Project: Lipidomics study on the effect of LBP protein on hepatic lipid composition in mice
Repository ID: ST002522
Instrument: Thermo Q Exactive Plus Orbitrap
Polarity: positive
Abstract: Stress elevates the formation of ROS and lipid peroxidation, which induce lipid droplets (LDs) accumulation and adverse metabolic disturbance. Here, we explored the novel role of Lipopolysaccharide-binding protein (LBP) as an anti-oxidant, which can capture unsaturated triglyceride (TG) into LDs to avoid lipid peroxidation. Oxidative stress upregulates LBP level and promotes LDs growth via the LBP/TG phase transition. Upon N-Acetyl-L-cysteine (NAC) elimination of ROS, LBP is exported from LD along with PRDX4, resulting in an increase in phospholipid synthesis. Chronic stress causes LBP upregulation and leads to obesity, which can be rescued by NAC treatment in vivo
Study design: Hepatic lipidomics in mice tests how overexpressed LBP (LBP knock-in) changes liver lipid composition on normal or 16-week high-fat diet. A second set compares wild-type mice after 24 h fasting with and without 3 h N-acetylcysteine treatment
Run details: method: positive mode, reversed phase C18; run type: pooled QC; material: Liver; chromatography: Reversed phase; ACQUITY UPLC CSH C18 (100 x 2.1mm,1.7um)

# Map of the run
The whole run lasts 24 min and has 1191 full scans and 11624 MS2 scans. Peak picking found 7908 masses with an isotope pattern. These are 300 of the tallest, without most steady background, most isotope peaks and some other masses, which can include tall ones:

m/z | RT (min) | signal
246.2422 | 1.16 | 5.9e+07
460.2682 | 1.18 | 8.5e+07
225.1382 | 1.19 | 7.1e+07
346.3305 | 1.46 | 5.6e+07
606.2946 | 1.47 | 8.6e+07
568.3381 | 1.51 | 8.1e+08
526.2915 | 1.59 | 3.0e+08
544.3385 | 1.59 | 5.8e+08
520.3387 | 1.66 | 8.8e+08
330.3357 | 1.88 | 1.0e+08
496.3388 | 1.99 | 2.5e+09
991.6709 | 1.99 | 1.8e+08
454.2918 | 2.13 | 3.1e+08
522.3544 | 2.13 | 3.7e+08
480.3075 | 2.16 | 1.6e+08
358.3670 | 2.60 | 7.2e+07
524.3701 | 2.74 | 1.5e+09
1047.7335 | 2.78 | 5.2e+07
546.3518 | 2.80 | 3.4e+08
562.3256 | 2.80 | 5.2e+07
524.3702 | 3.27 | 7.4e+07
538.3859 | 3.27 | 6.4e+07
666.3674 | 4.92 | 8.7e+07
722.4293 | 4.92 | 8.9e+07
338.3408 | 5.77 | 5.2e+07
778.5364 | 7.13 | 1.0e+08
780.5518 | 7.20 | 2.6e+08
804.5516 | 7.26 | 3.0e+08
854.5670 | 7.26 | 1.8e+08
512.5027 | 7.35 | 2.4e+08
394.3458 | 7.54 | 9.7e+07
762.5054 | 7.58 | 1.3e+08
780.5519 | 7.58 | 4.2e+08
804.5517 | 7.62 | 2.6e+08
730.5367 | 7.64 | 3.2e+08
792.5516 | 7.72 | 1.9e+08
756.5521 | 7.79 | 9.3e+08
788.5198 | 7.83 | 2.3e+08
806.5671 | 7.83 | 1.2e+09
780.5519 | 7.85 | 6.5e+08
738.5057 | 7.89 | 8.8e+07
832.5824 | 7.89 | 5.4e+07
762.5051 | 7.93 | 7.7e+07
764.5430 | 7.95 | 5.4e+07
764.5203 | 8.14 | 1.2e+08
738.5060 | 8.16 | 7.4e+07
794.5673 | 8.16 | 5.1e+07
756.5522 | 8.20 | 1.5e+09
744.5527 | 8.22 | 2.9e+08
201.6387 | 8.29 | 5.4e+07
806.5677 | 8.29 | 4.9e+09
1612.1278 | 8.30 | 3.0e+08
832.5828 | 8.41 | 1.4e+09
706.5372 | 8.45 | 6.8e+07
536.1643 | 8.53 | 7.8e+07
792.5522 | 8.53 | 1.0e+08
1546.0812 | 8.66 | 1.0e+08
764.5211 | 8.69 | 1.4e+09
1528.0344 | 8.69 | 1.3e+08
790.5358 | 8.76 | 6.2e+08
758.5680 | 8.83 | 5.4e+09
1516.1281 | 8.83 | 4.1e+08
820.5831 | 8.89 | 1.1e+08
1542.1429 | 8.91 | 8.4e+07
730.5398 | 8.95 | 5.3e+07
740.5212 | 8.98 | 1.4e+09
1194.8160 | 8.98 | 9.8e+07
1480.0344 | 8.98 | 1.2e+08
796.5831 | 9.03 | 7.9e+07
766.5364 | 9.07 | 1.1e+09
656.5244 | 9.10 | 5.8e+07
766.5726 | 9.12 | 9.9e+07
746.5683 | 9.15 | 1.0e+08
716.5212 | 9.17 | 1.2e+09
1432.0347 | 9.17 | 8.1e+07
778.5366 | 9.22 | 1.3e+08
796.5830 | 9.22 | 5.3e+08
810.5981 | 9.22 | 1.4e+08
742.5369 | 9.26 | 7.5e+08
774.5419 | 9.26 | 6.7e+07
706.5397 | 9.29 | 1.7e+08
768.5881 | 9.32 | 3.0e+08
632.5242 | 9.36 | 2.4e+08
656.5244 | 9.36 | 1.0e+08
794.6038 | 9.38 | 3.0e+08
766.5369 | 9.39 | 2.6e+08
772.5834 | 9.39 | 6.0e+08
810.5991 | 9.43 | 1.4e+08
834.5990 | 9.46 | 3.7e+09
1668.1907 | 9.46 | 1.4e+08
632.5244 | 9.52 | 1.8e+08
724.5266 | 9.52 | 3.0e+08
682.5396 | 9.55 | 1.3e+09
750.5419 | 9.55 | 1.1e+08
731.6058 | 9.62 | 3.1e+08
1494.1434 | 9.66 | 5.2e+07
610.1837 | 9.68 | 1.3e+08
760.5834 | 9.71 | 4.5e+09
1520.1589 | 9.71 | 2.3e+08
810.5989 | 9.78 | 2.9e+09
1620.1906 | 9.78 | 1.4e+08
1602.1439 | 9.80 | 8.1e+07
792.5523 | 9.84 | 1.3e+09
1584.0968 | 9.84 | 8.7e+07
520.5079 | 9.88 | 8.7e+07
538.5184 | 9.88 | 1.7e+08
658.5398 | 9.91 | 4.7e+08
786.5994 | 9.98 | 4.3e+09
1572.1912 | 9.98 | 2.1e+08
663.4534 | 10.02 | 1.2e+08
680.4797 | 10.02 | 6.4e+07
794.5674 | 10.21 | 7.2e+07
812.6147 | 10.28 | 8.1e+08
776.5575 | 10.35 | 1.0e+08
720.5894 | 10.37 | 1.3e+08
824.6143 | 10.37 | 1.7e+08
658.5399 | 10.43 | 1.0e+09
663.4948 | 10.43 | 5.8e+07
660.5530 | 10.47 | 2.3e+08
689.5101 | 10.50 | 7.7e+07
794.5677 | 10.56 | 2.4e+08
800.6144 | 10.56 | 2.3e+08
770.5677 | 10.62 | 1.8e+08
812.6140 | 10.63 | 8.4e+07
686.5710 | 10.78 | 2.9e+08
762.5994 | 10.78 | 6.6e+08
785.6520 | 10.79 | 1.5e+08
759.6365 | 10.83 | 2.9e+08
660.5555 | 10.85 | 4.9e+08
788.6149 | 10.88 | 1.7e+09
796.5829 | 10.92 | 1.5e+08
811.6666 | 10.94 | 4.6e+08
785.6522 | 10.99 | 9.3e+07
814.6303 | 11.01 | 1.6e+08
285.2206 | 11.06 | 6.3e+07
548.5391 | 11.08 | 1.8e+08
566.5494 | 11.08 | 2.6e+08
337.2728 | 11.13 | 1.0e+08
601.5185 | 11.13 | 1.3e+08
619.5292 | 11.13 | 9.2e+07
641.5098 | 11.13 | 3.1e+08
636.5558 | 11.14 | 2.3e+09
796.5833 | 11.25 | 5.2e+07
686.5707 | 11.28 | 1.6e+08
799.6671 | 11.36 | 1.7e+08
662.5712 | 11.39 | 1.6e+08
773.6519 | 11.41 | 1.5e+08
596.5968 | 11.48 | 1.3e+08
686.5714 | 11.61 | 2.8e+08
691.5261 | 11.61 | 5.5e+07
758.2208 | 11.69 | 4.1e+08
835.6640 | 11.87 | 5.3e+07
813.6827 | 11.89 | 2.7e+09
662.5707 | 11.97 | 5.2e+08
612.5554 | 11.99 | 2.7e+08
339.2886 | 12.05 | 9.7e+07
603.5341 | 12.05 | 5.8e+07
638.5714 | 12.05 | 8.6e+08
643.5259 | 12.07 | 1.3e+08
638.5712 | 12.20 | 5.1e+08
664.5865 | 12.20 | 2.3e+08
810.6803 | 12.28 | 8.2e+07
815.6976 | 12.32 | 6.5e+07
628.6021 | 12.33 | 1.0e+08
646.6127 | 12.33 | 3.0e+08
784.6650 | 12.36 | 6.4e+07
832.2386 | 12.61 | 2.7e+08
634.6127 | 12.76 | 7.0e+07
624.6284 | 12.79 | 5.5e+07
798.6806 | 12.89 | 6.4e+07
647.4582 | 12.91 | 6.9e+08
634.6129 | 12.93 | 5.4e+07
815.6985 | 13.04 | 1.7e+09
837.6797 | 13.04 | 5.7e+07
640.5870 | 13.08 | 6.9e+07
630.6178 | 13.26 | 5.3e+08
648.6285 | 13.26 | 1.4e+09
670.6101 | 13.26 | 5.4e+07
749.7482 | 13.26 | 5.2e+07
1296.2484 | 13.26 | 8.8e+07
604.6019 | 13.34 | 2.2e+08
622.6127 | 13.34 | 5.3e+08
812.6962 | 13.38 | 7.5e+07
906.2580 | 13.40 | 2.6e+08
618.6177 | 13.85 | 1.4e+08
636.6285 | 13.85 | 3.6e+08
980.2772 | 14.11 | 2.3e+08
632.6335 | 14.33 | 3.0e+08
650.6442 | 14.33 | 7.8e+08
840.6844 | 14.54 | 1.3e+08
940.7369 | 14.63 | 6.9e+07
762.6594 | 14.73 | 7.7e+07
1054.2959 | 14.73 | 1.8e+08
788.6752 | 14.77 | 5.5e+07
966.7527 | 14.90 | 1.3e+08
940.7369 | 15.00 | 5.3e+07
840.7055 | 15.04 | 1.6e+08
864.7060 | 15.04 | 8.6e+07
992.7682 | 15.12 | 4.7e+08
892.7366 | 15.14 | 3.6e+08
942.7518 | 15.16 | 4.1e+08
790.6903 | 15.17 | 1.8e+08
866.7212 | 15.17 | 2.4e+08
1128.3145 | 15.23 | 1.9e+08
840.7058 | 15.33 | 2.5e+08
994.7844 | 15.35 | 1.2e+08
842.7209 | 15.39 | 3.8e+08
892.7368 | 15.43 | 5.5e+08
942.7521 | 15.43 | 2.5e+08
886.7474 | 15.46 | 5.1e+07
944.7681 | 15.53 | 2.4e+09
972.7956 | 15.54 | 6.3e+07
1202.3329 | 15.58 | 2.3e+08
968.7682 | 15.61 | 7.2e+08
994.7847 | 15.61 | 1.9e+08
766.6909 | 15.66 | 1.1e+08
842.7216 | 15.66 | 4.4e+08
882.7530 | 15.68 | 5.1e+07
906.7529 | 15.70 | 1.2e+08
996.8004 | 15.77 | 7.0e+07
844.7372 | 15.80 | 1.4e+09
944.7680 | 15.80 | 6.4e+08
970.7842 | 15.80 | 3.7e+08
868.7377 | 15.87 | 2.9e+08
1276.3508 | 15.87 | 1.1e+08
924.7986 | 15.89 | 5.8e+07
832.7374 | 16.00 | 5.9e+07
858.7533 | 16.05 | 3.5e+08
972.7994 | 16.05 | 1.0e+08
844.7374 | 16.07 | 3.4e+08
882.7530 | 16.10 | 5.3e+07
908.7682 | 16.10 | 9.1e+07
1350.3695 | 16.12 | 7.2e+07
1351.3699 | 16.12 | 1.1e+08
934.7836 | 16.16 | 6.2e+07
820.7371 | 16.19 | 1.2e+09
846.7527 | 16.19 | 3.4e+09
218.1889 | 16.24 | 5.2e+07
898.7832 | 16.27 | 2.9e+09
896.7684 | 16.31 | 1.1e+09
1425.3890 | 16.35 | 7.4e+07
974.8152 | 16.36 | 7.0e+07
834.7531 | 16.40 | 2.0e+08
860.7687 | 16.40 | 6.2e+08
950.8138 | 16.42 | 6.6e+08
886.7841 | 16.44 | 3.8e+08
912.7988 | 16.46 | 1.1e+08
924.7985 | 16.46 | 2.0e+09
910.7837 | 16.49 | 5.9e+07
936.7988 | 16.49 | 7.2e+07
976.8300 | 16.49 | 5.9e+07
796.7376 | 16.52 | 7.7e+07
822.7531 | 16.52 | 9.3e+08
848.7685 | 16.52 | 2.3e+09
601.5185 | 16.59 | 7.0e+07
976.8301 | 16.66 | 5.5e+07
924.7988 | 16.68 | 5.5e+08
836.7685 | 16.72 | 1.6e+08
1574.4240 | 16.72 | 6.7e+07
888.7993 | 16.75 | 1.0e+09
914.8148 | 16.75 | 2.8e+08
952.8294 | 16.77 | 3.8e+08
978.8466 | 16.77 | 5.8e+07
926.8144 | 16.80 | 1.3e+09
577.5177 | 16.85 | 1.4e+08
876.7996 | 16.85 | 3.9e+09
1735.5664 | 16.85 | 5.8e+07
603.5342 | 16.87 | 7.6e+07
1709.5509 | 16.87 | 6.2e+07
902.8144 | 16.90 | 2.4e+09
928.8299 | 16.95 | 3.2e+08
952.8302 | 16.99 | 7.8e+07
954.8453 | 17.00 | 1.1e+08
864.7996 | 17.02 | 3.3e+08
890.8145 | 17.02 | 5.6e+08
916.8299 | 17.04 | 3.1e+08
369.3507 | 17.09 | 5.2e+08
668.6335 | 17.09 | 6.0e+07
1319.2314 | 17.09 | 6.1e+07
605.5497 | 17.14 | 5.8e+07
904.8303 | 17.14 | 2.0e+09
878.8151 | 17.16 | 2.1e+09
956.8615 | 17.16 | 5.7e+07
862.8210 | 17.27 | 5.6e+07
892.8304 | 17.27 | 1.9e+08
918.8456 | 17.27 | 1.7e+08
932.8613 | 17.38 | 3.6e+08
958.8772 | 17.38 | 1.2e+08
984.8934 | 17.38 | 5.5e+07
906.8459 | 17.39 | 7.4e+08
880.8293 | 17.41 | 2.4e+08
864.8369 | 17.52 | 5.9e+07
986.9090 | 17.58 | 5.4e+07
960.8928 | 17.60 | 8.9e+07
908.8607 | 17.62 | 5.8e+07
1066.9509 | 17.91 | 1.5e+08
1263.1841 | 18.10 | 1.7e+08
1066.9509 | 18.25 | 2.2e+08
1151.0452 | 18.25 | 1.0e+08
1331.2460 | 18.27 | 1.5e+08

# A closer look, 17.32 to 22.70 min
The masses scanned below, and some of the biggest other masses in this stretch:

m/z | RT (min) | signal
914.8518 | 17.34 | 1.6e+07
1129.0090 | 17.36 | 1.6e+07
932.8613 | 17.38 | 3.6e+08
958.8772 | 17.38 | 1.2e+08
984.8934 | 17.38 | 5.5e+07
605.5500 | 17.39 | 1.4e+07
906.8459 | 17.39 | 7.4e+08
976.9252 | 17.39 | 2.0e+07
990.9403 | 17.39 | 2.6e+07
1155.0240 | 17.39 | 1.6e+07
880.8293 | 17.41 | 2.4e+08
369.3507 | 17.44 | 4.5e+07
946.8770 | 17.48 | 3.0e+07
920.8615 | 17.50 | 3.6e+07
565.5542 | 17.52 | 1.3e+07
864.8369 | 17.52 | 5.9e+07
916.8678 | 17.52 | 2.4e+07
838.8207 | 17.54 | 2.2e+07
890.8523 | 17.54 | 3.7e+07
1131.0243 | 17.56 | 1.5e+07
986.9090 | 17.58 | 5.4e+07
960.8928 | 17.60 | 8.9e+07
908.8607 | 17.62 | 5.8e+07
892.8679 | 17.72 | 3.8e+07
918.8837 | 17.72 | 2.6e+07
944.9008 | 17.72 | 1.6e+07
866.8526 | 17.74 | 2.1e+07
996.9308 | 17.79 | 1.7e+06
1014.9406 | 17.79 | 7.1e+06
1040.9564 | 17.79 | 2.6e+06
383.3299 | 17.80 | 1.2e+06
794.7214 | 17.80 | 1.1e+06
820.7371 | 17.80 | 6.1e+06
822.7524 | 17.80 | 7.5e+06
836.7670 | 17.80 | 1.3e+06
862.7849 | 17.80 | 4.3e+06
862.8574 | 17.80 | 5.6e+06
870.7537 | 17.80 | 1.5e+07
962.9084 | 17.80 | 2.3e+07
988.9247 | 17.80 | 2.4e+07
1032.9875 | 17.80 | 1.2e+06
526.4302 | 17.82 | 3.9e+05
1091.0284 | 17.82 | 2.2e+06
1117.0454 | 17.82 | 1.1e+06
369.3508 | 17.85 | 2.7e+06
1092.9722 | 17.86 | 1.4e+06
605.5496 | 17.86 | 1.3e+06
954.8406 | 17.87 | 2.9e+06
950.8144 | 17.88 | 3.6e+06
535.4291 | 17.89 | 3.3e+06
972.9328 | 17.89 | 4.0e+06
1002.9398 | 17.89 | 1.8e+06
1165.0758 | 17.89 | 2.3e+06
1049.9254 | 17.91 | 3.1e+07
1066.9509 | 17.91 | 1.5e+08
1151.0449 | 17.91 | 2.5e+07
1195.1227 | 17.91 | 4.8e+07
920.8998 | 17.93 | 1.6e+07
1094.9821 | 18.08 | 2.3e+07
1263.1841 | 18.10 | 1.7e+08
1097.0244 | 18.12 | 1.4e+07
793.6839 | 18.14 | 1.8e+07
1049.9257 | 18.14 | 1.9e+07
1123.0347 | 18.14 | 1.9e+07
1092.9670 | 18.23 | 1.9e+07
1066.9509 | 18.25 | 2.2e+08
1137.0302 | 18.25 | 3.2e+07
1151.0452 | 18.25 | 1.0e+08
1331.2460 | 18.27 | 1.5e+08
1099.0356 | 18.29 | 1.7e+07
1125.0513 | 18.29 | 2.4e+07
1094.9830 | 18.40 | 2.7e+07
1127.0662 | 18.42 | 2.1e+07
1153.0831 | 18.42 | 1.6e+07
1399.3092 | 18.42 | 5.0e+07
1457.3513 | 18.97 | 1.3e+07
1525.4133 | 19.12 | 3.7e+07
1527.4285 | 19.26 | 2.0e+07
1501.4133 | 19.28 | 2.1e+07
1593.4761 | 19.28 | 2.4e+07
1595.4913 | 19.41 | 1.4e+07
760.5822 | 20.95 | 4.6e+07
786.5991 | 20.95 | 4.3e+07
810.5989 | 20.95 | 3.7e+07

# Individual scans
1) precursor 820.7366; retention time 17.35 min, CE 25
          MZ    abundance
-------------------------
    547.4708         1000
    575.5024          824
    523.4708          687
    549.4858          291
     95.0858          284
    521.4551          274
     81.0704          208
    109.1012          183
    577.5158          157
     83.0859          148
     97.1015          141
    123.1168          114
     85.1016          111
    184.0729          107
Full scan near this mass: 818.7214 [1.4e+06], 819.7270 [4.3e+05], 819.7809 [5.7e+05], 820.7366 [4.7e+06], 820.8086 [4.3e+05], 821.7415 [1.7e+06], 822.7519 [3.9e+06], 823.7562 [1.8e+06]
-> Lipid: TG 48:2 (C51H94O6, [M+NH4]+).
Annotated peaks: 81.0704 C6H9+ | 83.0859 C6H11+ | 85.1016 C6H13+ | 95.0858 C7H11+ | 97.1015 C7H13+ | 109.1012 C8H13+ | 123.1168 C9H15+ | 547.4708 C35H63O4+ | 575.5024 C37H67O4+

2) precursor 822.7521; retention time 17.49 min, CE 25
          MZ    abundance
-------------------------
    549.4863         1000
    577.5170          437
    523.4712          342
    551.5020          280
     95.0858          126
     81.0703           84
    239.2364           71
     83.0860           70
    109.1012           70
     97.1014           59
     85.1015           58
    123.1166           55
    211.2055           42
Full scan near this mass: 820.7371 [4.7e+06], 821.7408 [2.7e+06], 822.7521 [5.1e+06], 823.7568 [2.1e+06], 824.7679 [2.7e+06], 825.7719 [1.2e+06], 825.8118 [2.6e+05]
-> triacylglycerol; TG 48:1; C51H96O6; [M+NH4]+.
Annotated peaks: 81.0703 C6H9+ | 83.0860 C6H11+ | 85.1015 C6H13+ | 95.0858 C7H11+ | 97.1014 C7H13+ | 109.1012 C8H13+ | 123.1166 C9H15+ | 211.2055 C14H27O+ | 239.2364 C16H31O+ | 523.4712 C33H63O4+

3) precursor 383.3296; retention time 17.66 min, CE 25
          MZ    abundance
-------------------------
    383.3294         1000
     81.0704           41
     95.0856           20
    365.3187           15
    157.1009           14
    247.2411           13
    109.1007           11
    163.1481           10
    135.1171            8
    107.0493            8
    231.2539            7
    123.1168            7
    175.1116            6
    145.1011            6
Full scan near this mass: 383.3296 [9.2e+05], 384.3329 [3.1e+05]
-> C27H43O+; most likely C27H42O as [M+H]+. No structure assigned. Estimated probability 0.80.
Possible structures (probability): 3,5-cholestadien-7-one, CC(C)CCCC(C)C1CCC2C3C(=O)C=C4C=CCCC4(C)C3CCC12C as [M+H]+ (0.51) | CC(C)CCCC(C)C1CCC2C3=CC=C4CC(=O)CCC4(C)C3CCC21C as [M+H]+ (0.13) | 7-Oxocholesterol, CC(C)CCCC(C)C1CCC2C3C(=O)C=C4CC(O)CCC4(C)C3CCC12C as [M+H-H2O]+ (0.04) | CC(C)CCCC(C)C1CCC2C3C(C=O)=C4C=CCCC4(C)C3CCC12C as [M+H]+ (0.04) | none of these (0.28)
Annotated peaks: 81.0704 C6H9+ | 95.0856 C7H11+ | 107.0493 C7H7O+ | 109.1007 C8H13+ | 123.1168 C9H15+ | 135.1171 C10H15+ | 145.1011 C11H13+ | 157.1009 C12H13+ | 163.1481 C12H19+ | 175.1116 C12H15O+ | 383.3294 C27H43O+ precursor

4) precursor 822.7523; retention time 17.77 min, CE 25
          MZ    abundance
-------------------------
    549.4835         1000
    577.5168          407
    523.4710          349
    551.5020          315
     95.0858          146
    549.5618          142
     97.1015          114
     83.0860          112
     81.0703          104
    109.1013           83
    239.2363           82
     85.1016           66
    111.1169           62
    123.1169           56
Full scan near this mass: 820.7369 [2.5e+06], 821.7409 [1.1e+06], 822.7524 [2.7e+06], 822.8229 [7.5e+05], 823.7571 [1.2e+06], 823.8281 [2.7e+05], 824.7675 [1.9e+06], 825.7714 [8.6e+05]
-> Ion formula C51H100NO6+; adduct and structure open.

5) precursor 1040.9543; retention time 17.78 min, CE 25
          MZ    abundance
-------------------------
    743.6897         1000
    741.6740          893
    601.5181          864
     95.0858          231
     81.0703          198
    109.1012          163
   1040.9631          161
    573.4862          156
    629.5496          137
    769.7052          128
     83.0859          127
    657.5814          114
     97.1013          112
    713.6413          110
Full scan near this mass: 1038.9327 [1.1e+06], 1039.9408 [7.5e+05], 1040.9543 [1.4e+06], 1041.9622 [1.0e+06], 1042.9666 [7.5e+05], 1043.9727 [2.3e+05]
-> Ion formula probably C67H126NO6+.
Annotated peaks: 81.0703 C6H9+ | 83.0859 C6H11+ | 95.0858 C7H11+ | 97.1013 C7H13+ | 109.1012 C8H13+ | 601.5181 C39H69O4+ | 629.5496 C41H73O4+ | 657.5814 C43H77O4+ | 741.6740 C49H89O4+ | 743.6897 C49H91O4+ | 769.7052 C51H93O4+ | 1040.9631 C67H126NO6+ precursor

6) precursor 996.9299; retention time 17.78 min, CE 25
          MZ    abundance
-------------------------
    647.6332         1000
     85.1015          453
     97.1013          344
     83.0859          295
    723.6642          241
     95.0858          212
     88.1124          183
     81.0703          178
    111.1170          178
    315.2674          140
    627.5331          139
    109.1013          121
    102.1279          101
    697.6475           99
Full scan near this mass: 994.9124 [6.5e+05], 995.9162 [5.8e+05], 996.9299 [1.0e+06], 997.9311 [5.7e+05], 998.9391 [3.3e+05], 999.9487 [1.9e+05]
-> Ion formula C65H122NO5+; adduct and structure open. Another ion of the same compound would help confirm this. Estimated probability 0.97.
Annotated peaks: 81.0703 C6H9+ | 83.0859 C6H11+ | 85.1015 C6H13+ | 88.1124 C5H14N+ | 95.0858 C7H11+ | 97.1013 C7H13+ | 102.1279 C6H16N+ | 109.1013 C8H13+ | 111.1170 C8H15+ | 647.6332 C43H83O3+ | 723.6642 C49H87O3+

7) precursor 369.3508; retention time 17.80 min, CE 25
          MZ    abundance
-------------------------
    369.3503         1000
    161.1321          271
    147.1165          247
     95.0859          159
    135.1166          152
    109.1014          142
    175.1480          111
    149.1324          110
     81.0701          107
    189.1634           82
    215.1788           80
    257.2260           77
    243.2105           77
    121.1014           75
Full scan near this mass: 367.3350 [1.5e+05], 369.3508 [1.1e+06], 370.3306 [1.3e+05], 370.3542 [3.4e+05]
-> Tentatively 5-beta-cholestan-3-beta,6-beta-diol, CC(C)CCCC(C)C1CCC2C3CC(O)C4CC(O)CCC4(C)C3CCC12C or a related isomer (C27H48O2, [M+H-2H2O]+). Estimated probability 0.68. Class: Steroids and steroid derivatives.
Annotated peaks: 81.0701 C6H9+ | 95.0859 C7H11+ | 109.1014 C8H13+ | 121.1014 C9H13+ | 135.1166 C10H15+ | 147.1165 C11H15+ | 149.1324 C11H17+ | 161.1321 C12H17+ | 175.1480 C13H19+ | 189.1634 C14H21+ | 243.2105 C18H27+ | 257.2260 C19H29+ | 369.3503 C27H45+ precursor

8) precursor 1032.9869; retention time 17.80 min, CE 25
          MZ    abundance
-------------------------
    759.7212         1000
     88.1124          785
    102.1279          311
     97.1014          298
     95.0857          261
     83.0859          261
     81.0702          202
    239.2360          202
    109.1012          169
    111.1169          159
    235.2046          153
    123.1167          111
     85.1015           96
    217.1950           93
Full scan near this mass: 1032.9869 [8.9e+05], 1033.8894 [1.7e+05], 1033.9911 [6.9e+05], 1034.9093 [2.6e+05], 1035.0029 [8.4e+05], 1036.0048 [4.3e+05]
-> Ion formula probably C66H130NO6+. Estimated probability 0.72.
Annotated peaks: 81.0702 C6H9+ | 83.0859 C6H11+ | 85.1015 C6H13+ | 95.0857 C7H11+ | 97.1014 C7H13+ | 109.1012 C8H13+ | 111.1169 C8H15+ | 123.1167 C9H15+ | 217.1950 C16H25+ | 759.7212 C50H95O4+

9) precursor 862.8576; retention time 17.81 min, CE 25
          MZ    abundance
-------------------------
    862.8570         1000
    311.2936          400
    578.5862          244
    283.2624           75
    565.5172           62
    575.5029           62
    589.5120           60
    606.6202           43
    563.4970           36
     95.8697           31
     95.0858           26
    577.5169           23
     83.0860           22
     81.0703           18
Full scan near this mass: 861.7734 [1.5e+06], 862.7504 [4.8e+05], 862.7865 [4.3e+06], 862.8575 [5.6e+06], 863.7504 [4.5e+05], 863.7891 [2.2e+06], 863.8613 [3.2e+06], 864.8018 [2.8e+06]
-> Fragments with one fitting formula: 95.0858 C7H11+, 83.0860 C6H11+.

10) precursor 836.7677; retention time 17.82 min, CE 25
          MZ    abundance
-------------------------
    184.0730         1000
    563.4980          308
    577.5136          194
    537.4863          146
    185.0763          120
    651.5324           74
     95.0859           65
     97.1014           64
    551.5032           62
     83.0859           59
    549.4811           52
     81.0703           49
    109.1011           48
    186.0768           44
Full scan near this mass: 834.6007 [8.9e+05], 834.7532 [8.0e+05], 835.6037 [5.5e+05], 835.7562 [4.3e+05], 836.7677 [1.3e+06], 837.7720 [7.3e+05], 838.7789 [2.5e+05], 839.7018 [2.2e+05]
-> Fragments with one fitting formula: 97.1014 C7H13+, 95.0859 C7H11+, 83.0859 C6H11+.

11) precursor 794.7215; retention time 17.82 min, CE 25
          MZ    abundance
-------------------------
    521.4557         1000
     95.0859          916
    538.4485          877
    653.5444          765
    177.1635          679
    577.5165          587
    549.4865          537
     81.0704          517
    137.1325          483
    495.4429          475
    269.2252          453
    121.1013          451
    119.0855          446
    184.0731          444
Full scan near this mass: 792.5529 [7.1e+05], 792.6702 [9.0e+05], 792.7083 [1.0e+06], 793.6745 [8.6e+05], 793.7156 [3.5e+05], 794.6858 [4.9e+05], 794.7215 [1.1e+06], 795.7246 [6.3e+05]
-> Level 4: C49H96NO6+.
Annotated peaks: 81.0704 C6H9+ | 95.0859 C7H11+ | 119.0855 C9H11+ | 121.1013 C9H13+ | 137.1325 C10H17+ | 177.1635 C13H21+ | 495.4429 C31H59O4+ | 521.4557 C33H61O4+ | 538.4485 C32H60NO5+

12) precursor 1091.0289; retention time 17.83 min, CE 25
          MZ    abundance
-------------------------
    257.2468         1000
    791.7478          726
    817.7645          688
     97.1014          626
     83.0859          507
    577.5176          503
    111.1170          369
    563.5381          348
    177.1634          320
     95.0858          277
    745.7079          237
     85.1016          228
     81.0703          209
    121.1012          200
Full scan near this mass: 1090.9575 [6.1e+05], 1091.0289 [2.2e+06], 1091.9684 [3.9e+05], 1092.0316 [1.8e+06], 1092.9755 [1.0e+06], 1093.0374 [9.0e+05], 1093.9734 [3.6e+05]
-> Fragments with one fitting formula: 121.1012 C9H13+, 111.1170 C8H15+, 97.1014 C7H13+, 95.0858 C7H11+, 85.1016 C6H13+, 83.0859 C6H11+, 81.0703 C6H9+.

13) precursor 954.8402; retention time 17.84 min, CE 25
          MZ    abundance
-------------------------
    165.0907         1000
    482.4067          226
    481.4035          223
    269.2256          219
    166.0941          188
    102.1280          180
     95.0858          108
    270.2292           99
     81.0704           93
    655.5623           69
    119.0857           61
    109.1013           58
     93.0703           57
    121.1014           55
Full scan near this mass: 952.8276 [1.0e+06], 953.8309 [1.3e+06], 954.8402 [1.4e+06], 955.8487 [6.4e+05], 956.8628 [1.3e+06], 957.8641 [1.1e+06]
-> Ion formula probably C61H110NO6+.

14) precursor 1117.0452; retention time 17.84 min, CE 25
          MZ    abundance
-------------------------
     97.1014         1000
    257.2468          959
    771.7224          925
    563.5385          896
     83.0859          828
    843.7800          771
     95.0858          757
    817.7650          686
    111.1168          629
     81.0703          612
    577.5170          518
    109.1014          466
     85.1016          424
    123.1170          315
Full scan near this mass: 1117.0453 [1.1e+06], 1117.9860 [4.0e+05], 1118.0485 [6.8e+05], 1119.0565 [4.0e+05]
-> Fragments with one fitting formula: 123.1170 C9H15+, 111.1168 C8H15+, 109.1014 C8H13+, 97.1014 C7H13+, 95.0858 C7H11+, 85.1016 C6H13+, 83.0859 C6H11+, 81.0703 C6H9+.

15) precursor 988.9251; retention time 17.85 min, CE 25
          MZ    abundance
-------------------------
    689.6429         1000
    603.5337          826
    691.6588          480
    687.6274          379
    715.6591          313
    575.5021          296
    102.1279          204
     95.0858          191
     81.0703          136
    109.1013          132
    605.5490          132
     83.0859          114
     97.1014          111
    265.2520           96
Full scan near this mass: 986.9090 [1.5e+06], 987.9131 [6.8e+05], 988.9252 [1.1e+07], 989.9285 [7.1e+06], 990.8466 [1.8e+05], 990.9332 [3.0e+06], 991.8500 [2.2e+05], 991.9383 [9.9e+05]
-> Ion formula C63H122NO6+; adduct and structure open. Estimated probability 1.00.
Annotated peaks: 81.0703 C6H9+ | 83.0859 C6H11+ | 95.0858 C7H11+ | 97.1014 C7H13+ | 109.1013 C8H13+ | 265.2520 C18H33O+ | 575.5021 C37H67O4+ | 603.5337 C39H71O4+ | 605.5490 C39H73O4+ | 687.6274 C45H83O4+ | 689.6429 C45H85O4+ | 691.6588 C45H87O4+ | 715.6591 C47H87O4+

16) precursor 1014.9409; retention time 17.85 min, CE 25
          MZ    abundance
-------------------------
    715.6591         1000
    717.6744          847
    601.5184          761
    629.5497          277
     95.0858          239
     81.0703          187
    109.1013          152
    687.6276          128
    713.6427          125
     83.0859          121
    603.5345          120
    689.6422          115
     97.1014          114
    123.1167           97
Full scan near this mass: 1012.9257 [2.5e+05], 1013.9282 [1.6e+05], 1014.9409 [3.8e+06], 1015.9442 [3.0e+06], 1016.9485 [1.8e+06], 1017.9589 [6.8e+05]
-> [M+NH4]+ of TG 62:3, C65H120O6 (rule-based lipid annotation).
Annotated peaks: 81.0703 C6H9+ | 83.0859 C6H11+ | 95.0858 C7H11+ | 97.1014 C7H13+ | 109.1013 C8H13+ | 123.1167 C9H15+ | 601.5184 C39H69O4+ | 603.5345 C39H71O4+ | 629.5497 C41H73O4+ | 687.6276 C45H83O4+ | 713.6427 C47H85O4+ | 715.6591 C47H87O4+ | 717.6744 C47H89O4+

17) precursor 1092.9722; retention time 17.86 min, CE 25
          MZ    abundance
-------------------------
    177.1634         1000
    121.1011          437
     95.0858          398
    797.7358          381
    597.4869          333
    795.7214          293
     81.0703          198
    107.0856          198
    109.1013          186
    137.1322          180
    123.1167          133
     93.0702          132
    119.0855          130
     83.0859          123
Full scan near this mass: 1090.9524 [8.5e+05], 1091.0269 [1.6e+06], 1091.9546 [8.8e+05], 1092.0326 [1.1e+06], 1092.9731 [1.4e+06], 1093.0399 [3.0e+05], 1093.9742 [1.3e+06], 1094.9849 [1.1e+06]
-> Fragments with one fitting formula: 137.1322 C10H17+, 123.1167 C9H15+, 121.1011 C9H13+, 119.0855 C9H11+, 109.1013 C8H13+, 107.0856 C8H11+, 95.0858 C7H11+, 93.0702 C7H9+, 83.0859 C6H11+, 81.0703 C6H9+.

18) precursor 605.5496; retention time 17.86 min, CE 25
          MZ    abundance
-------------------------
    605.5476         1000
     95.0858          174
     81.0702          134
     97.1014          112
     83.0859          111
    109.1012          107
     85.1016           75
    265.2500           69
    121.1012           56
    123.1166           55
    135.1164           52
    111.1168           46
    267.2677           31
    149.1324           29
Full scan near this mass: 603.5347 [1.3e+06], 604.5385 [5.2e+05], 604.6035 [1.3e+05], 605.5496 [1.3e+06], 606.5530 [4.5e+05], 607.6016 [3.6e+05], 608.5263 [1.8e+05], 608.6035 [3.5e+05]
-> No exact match. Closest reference: DG 34:1 ([M+H-H2O]+ 577.5190), shifted by +28.0313 (+C2H4). (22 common, 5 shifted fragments) That gives C39H73O4+. Probably C2H4 more (chain two carbons longer, or two methyls); the site is not known. The link is tentative.
Annotated peaks: 81.0702 C6H9+ | 83.0859 C6H11+ | 85.1016 C6H13+ | 95.0858 C7H11+ | 97.1014 C7H13+ | 109.1012 C8H13+ | 111.1168 C8H15+ | 121.1012 C9H13+ | 123.1166 C9H15+ | 135.1164 C10H15+ | 149.1324 C11H17+ | 267.2677 C18H35O+ | 605.5476 C39H73O4+ precursor

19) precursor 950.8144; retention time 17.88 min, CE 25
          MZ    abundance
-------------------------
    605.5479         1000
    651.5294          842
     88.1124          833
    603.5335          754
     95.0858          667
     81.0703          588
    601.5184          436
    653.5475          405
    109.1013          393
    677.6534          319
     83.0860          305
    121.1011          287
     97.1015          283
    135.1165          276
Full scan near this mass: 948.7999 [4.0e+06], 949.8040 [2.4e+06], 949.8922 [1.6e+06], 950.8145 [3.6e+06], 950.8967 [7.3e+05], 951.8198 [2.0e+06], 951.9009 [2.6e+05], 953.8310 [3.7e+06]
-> Ion formula C61H108NO6+; adduct and structure open. Estimated probability 0.98. Class: Glycerolipids.
Annotated peaks: 81.0703 C6H9+ | 83.0860 C6H11+ | 95.0858 C7H11+ | 97.1015 C7H13+ | 109.1013 C8H13+ | 121.1011 C9H13+ | 135.1165 C10H15+ | 601.5184 C39H69O4+ | 603.5335 C39H71O4+

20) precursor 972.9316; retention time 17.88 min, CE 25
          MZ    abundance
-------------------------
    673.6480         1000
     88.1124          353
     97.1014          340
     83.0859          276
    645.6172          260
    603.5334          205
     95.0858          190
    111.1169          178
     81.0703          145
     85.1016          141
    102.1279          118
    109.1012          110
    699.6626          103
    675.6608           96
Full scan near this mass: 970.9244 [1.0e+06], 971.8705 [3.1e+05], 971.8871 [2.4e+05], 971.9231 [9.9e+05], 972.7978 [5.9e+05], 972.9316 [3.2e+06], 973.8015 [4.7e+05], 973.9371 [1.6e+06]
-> Formula only (level 4): ion C63H122NO5+; adduct uncertain.
Annotated peaks: 81.0703 C6H9+ | 83.0859 C6H11+ | 85.1016 C6H13+ | 88.1124 C5H14N+ | 95.0858 C7H11+ | 97.1014 C7H13+ | 102.1279 C6H16N+ | 109.1012 C8H13+ | 111.1169 C8H15+ | 603.5334 C39H71O4+ | 645.6172 C43H81O3+ | 673.6480 C45H85O3+

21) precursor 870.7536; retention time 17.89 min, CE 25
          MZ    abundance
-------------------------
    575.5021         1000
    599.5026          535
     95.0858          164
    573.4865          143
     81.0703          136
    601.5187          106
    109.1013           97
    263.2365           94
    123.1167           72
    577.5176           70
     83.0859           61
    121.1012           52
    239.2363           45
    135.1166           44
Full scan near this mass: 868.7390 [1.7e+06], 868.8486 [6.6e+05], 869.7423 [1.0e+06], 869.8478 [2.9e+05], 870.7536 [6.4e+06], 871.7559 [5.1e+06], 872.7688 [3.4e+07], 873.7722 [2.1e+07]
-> Ion formula probably C55H100NO6+.
Annotated peaks: 81.0703 C6H9+ | 83.0859 C6H11+ | 95.0858 C7H11+ | 109.1013 C8H13+ | 121.1012 C9H13+ | 123.1167 C9H15+ | 135.1166 C10H15+ | 263.2365 C18H31O+ | 573.4865 C37H65O4+ | 575.5021 C37H67O4+ | 599.5026 C39H67O4+ | 601.5187 C39H69O4+

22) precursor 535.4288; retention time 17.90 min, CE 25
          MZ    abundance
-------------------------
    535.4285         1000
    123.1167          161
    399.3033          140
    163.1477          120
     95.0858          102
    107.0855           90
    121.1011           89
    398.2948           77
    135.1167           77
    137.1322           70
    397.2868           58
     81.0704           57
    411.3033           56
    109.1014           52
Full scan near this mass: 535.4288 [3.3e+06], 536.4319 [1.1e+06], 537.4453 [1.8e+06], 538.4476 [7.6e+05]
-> Fragments with one fitting formula: 137.1322 C10H17+, 135.1167 C10H15+, 123.1167 C9H15+, 121.1011 C9H13+, 109.1014 C8H13+, 107.0855 C8H11+, 95.0858 C7H11+, 81.0704 C6H9+.

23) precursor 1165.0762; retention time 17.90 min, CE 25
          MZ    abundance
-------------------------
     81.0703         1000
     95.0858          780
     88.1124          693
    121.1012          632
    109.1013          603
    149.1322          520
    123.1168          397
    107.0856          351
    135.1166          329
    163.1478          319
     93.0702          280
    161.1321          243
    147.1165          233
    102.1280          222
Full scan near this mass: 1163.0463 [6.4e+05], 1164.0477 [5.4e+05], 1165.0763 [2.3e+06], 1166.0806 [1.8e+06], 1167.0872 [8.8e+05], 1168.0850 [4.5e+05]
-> Fragments with one fitting formula: 163.1478 C12H19+, 149.1322 C11H17+, 147.1165 C11H15+, 135.1166 C10H15+, 123.1168 C9H15+, 121.1012 C9H13+, 109.1013 C8H13+, 107.0856 C8H11+, 102.1280 C6H16N+, 95.0858 C7H11+, 93.0702 C7H9+, 88.1124 C5H14N+, 81.0703 C6H9+.

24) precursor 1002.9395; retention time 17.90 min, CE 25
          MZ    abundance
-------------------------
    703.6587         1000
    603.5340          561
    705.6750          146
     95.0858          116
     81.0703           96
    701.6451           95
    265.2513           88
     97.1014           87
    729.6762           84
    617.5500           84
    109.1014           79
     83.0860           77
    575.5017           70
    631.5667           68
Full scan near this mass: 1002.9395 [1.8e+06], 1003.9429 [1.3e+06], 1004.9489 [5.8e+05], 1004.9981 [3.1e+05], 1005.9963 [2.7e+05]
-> Lipid: TG 61:2 (C64H120O6, [M+NH4]+).
Annotated peaks: 81.0703 C6H9+ | 83.0860 C6H11+ | 95.0858 C7H11+ | 97.1014 C7H13+ | 109.1014 C8H13+ | 603.5340 C39H71O4+ | 617.5500 C40H73O4+ | 631.5667 C41H75O4+ | 701.6451 C46H85O4+ | 703.6587 C46H87O4+ | 705.6750 C46H89O4+ | 729.6762 C48H89O4+

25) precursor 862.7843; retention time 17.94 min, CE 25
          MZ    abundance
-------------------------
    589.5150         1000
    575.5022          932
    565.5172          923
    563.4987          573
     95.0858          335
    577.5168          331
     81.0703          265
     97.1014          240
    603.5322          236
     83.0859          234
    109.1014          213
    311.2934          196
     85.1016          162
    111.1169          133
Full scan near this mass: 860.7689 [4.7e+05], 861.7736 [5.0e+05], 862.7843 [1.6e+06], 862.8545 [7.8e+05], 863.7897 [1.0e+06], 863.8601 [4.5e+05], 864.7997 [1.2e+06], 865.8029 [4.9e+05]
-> Level 3: TG 51:2 | C54H100O6 | [M+NH4]+.
Annotated peaks: 81.0703 C6H9+ | 83.0859 C6H11+ | 85.1016 C6H13+ | 95.0858 C7H11+ | 97.1014 C7H13+ | 109.1014 C8H13+ | 111.1169 C8H15+ | 575.5022 C37H67O4+

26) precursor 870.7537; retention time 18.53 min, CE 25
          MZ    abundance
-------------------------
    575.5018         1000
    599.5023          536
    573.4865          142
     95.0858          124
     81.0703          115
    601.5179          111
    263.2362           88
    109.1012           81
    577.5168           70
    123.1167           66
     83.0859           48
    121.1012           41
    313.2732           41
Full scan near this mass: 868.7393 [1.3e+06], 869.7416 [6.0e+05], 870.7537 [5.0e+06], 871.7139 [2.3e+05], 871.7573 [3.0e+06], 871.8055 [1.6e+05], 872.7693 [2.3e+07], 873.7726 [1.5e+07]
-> Ion formula C55H100NO6+; adduct and structure open. Estimated probability 0.98.
Annotated peaks: 81.0703 C6H9+ | 83.0859 C6H11+ | 95.0858 C7H11+ | 109.1012 C8H13+ | 121.1012 C9H13+ | 123.1167 C9H15+ | 313.2732 C19H37O3+ | 573.4865 C37H65O4+ | 599.5023 C39H67O4+ | 601.5179 C39H69O4+

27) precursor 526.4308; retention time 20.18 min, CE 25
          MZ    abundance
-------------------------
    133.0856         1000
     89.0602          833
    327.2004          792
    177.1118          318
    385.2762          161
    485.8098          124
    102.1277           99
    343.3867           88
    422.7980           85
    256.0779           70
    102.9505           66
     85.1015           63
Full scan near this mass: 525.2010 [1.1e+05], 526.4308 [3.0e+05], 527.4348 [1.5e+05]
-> C27H60NO8+; most likely C27H56O8 as [M+NH4]+. No structure assigned. Estimated probability 0.96. Class: Organooxygen compounds.
Possible structures for C27H56O8 [M+NH4]+ (probability): CCCCCCCCCCCCCOCCOCCOCCOCCOCCOCCOCCO (0.19) | CCCCCCCCCCCC(C)OCCOCCOCCOCCOCCOCCOCCO (in silico) (0.10) | none of these (0.71)
Annotated peaks: 85.1015 C6H13+

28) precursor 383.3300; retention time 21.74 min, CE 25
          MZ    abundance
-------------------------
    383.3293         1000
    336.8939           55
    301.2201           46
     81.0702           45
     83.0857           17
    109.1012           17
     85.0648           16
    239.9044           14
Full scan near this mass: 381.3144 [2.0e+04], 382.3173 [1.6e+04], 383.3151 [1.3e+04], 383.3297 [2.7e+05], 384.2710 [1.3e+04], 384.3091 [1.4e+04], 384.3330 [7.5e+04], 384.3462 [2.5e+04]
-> Fragments with one fitting formula: 109.1012 C8H13+, 85.0648 C5H9O+, 83.0857 C6H11+, 81.0702 C6H9+.

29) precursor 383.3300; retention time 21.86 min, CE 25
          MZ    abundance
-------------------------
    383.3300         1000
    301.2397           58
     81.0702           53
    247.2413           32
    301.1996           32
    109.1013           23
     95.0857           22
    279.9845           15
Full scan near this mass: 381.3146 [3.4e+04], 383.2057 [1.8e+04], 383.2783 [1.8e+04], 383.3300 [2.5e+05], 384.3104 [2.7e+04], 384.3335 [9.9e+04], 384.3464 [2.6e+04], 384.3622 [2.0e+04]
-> Ion formula probably C27H43O+.

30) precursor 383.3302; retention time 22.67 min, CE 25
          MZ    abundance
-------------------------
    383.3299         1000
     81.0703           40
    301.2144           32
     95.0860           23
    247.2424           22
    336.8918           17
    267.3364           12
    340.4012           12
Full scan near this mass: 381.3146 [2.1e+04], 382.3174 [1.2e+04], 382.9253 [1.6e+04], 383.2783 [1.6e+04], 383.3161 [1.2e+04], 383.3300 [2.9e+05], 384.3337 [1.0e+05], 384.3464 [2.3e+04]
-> Ion formula C27H43O+; adduct and structure open. Estimated probability 1.00. Class: Steroids and steroid derivatives.
Possible structures (probability): 3,5-cholestadien-7-one, CC(C)CCCC(C)C1CCC2C3C(=O)C=C4C=CCCC4(C)C3CCC12C as [M+H]+ (0.29) | 7-Oxocholesterol, CC(C)CCCC(C)C1CCC2C3C(=O)C=C4CC(O)CCC4(C)C3CCC12C as [M+H-H2O]+ (0.13) | CC(C)CCCC(C)C1CCC2C3C(C=O)=C4C=CCCC4(C)C3CCC12C as [M+H]+ (0.07) | CC1=C(C#CC2=CCCC3(C)C2CCC3C(C)CCCC(C)C)CC(O)CC1 as [M+H]+ (0.05) | CC(C)CCCC(C)C1CCC2C3CC(=O)C4=CC=CCC4(C)C3CCC12C as [M+H]+ (0.03) | none of these (0.43)
Annotated peaks: 81.0703 C6H9+ | 95.0860 C7H11+ | 247.2424 C18H31+ | 383.3299 C27H43O+ precursor

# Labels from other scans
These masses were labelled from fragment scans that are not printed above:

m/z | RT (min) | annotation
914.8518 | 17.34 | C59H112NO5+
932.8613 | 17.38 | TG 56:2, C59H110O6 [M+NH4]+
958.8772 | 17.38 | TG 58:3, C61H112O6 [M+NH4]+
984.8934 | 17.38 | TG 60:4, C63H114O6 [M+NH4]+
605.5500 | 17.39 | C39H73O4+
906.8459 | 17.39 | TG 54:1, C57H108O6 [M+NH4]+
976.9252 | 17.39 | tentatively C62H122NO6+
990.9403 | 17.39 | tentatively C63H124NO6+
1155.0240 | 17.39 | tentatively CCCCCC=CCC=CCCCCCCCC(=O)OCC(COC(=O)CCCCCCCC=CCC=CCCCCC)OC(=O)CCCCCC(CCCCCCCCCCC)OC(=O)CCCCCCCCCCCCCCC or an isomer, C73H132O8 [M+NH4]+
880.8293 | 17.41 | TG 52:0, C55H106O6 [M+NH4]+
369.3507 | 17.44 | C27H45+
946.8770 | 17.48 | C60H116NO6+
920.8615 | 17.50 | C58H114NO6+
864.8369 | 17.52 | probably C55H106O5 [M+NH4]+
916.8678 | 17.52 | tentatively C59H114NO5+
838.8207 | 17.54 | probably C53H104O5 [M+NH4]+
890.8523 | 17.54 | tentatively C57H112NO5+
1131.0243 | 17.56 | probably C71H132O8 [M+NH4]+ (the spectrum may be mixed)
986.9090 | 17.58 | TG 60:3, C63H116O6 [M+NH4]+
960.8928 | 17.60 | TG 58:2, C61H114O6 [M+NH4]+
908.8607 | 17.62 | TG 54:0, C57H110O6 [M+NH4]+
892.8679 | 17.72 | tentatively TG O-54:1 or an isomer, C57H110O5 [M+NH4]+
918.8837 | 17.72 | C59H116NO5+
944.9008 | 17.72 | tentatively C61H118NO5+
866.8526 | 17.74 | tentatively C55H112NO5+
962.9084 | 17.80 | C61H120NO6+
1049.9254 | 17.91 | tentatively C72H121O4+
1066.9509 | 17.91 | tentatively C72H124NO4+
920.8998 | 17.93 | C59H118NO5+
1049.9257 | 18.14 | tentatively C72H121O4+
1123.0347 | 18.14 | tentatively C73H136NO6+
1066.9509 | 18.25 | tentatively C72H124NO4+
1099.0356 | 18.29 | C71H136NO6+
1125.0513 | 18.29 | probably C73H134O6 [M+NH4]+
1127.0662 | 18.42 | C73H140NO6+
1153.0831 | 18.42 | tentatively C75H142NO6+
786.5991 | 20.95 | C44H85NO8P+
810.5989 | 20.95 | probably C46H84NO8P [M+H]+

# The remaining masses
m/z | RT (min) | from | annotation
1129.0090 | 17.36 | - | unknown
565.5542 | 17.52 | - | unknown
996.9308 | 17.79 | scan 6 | probably C65H122NO5+
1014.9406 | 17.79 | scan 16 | TG 62:3, C65H120O6 [M+NH4]+
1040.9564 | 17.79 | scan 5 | tentatively C67H126NO6+
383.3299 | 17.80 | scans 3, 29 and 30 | probably C27H42O [M+H]+
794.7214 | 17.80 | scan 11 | C49H96NO6+
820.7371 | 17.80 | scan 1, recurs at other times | TG 48:2, C51H94O6 [M+NH4]+ (perhaps background, or a peak's tail)
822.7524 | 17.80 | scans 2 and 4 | TG 48:1, C51H96O6 [M+NH4]+
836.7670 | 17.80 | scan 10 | unknown
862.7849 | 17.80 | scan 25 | TG 51:2, C54H100O6 [M+NH4]+
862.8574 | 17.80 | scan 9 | unknown
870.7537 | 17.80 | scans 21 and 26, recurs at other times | tentatively C55H100NO6+ (perhaps background, or a peak's tail)
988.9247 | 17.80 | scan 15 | C63H122NO6+
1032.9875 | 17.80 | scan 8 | tentatively C66H130NO6+
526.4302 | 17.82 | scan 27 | probably C27H56O8 [M+NH4]+
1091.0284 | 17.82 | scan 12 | unknown
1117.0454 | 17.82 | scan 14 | unknown
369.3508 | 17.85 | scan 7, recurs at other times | tentatively 5-beta-cholestan-3-beta,6-beta-diol or an isomer, C27H48O2 [M+H-2H2O]+ (perhaps background, or a peak's tail)
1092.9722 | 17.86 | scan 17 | unknown
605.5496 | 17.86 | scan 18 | C39H73O4+
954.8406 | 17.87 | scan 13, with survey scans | probably an isotope peak of 953.8314
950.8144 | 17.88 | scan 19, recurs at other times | C61H108NO6+ (perhaps background, or a peak's tail)
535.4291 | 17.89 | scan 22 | unknown
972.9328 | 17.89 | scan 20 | C63H122NO5+
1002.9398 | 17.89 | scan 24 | TG 61:2, C64H120O6 [M+NH4]+
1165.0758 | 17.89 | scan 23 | unknown
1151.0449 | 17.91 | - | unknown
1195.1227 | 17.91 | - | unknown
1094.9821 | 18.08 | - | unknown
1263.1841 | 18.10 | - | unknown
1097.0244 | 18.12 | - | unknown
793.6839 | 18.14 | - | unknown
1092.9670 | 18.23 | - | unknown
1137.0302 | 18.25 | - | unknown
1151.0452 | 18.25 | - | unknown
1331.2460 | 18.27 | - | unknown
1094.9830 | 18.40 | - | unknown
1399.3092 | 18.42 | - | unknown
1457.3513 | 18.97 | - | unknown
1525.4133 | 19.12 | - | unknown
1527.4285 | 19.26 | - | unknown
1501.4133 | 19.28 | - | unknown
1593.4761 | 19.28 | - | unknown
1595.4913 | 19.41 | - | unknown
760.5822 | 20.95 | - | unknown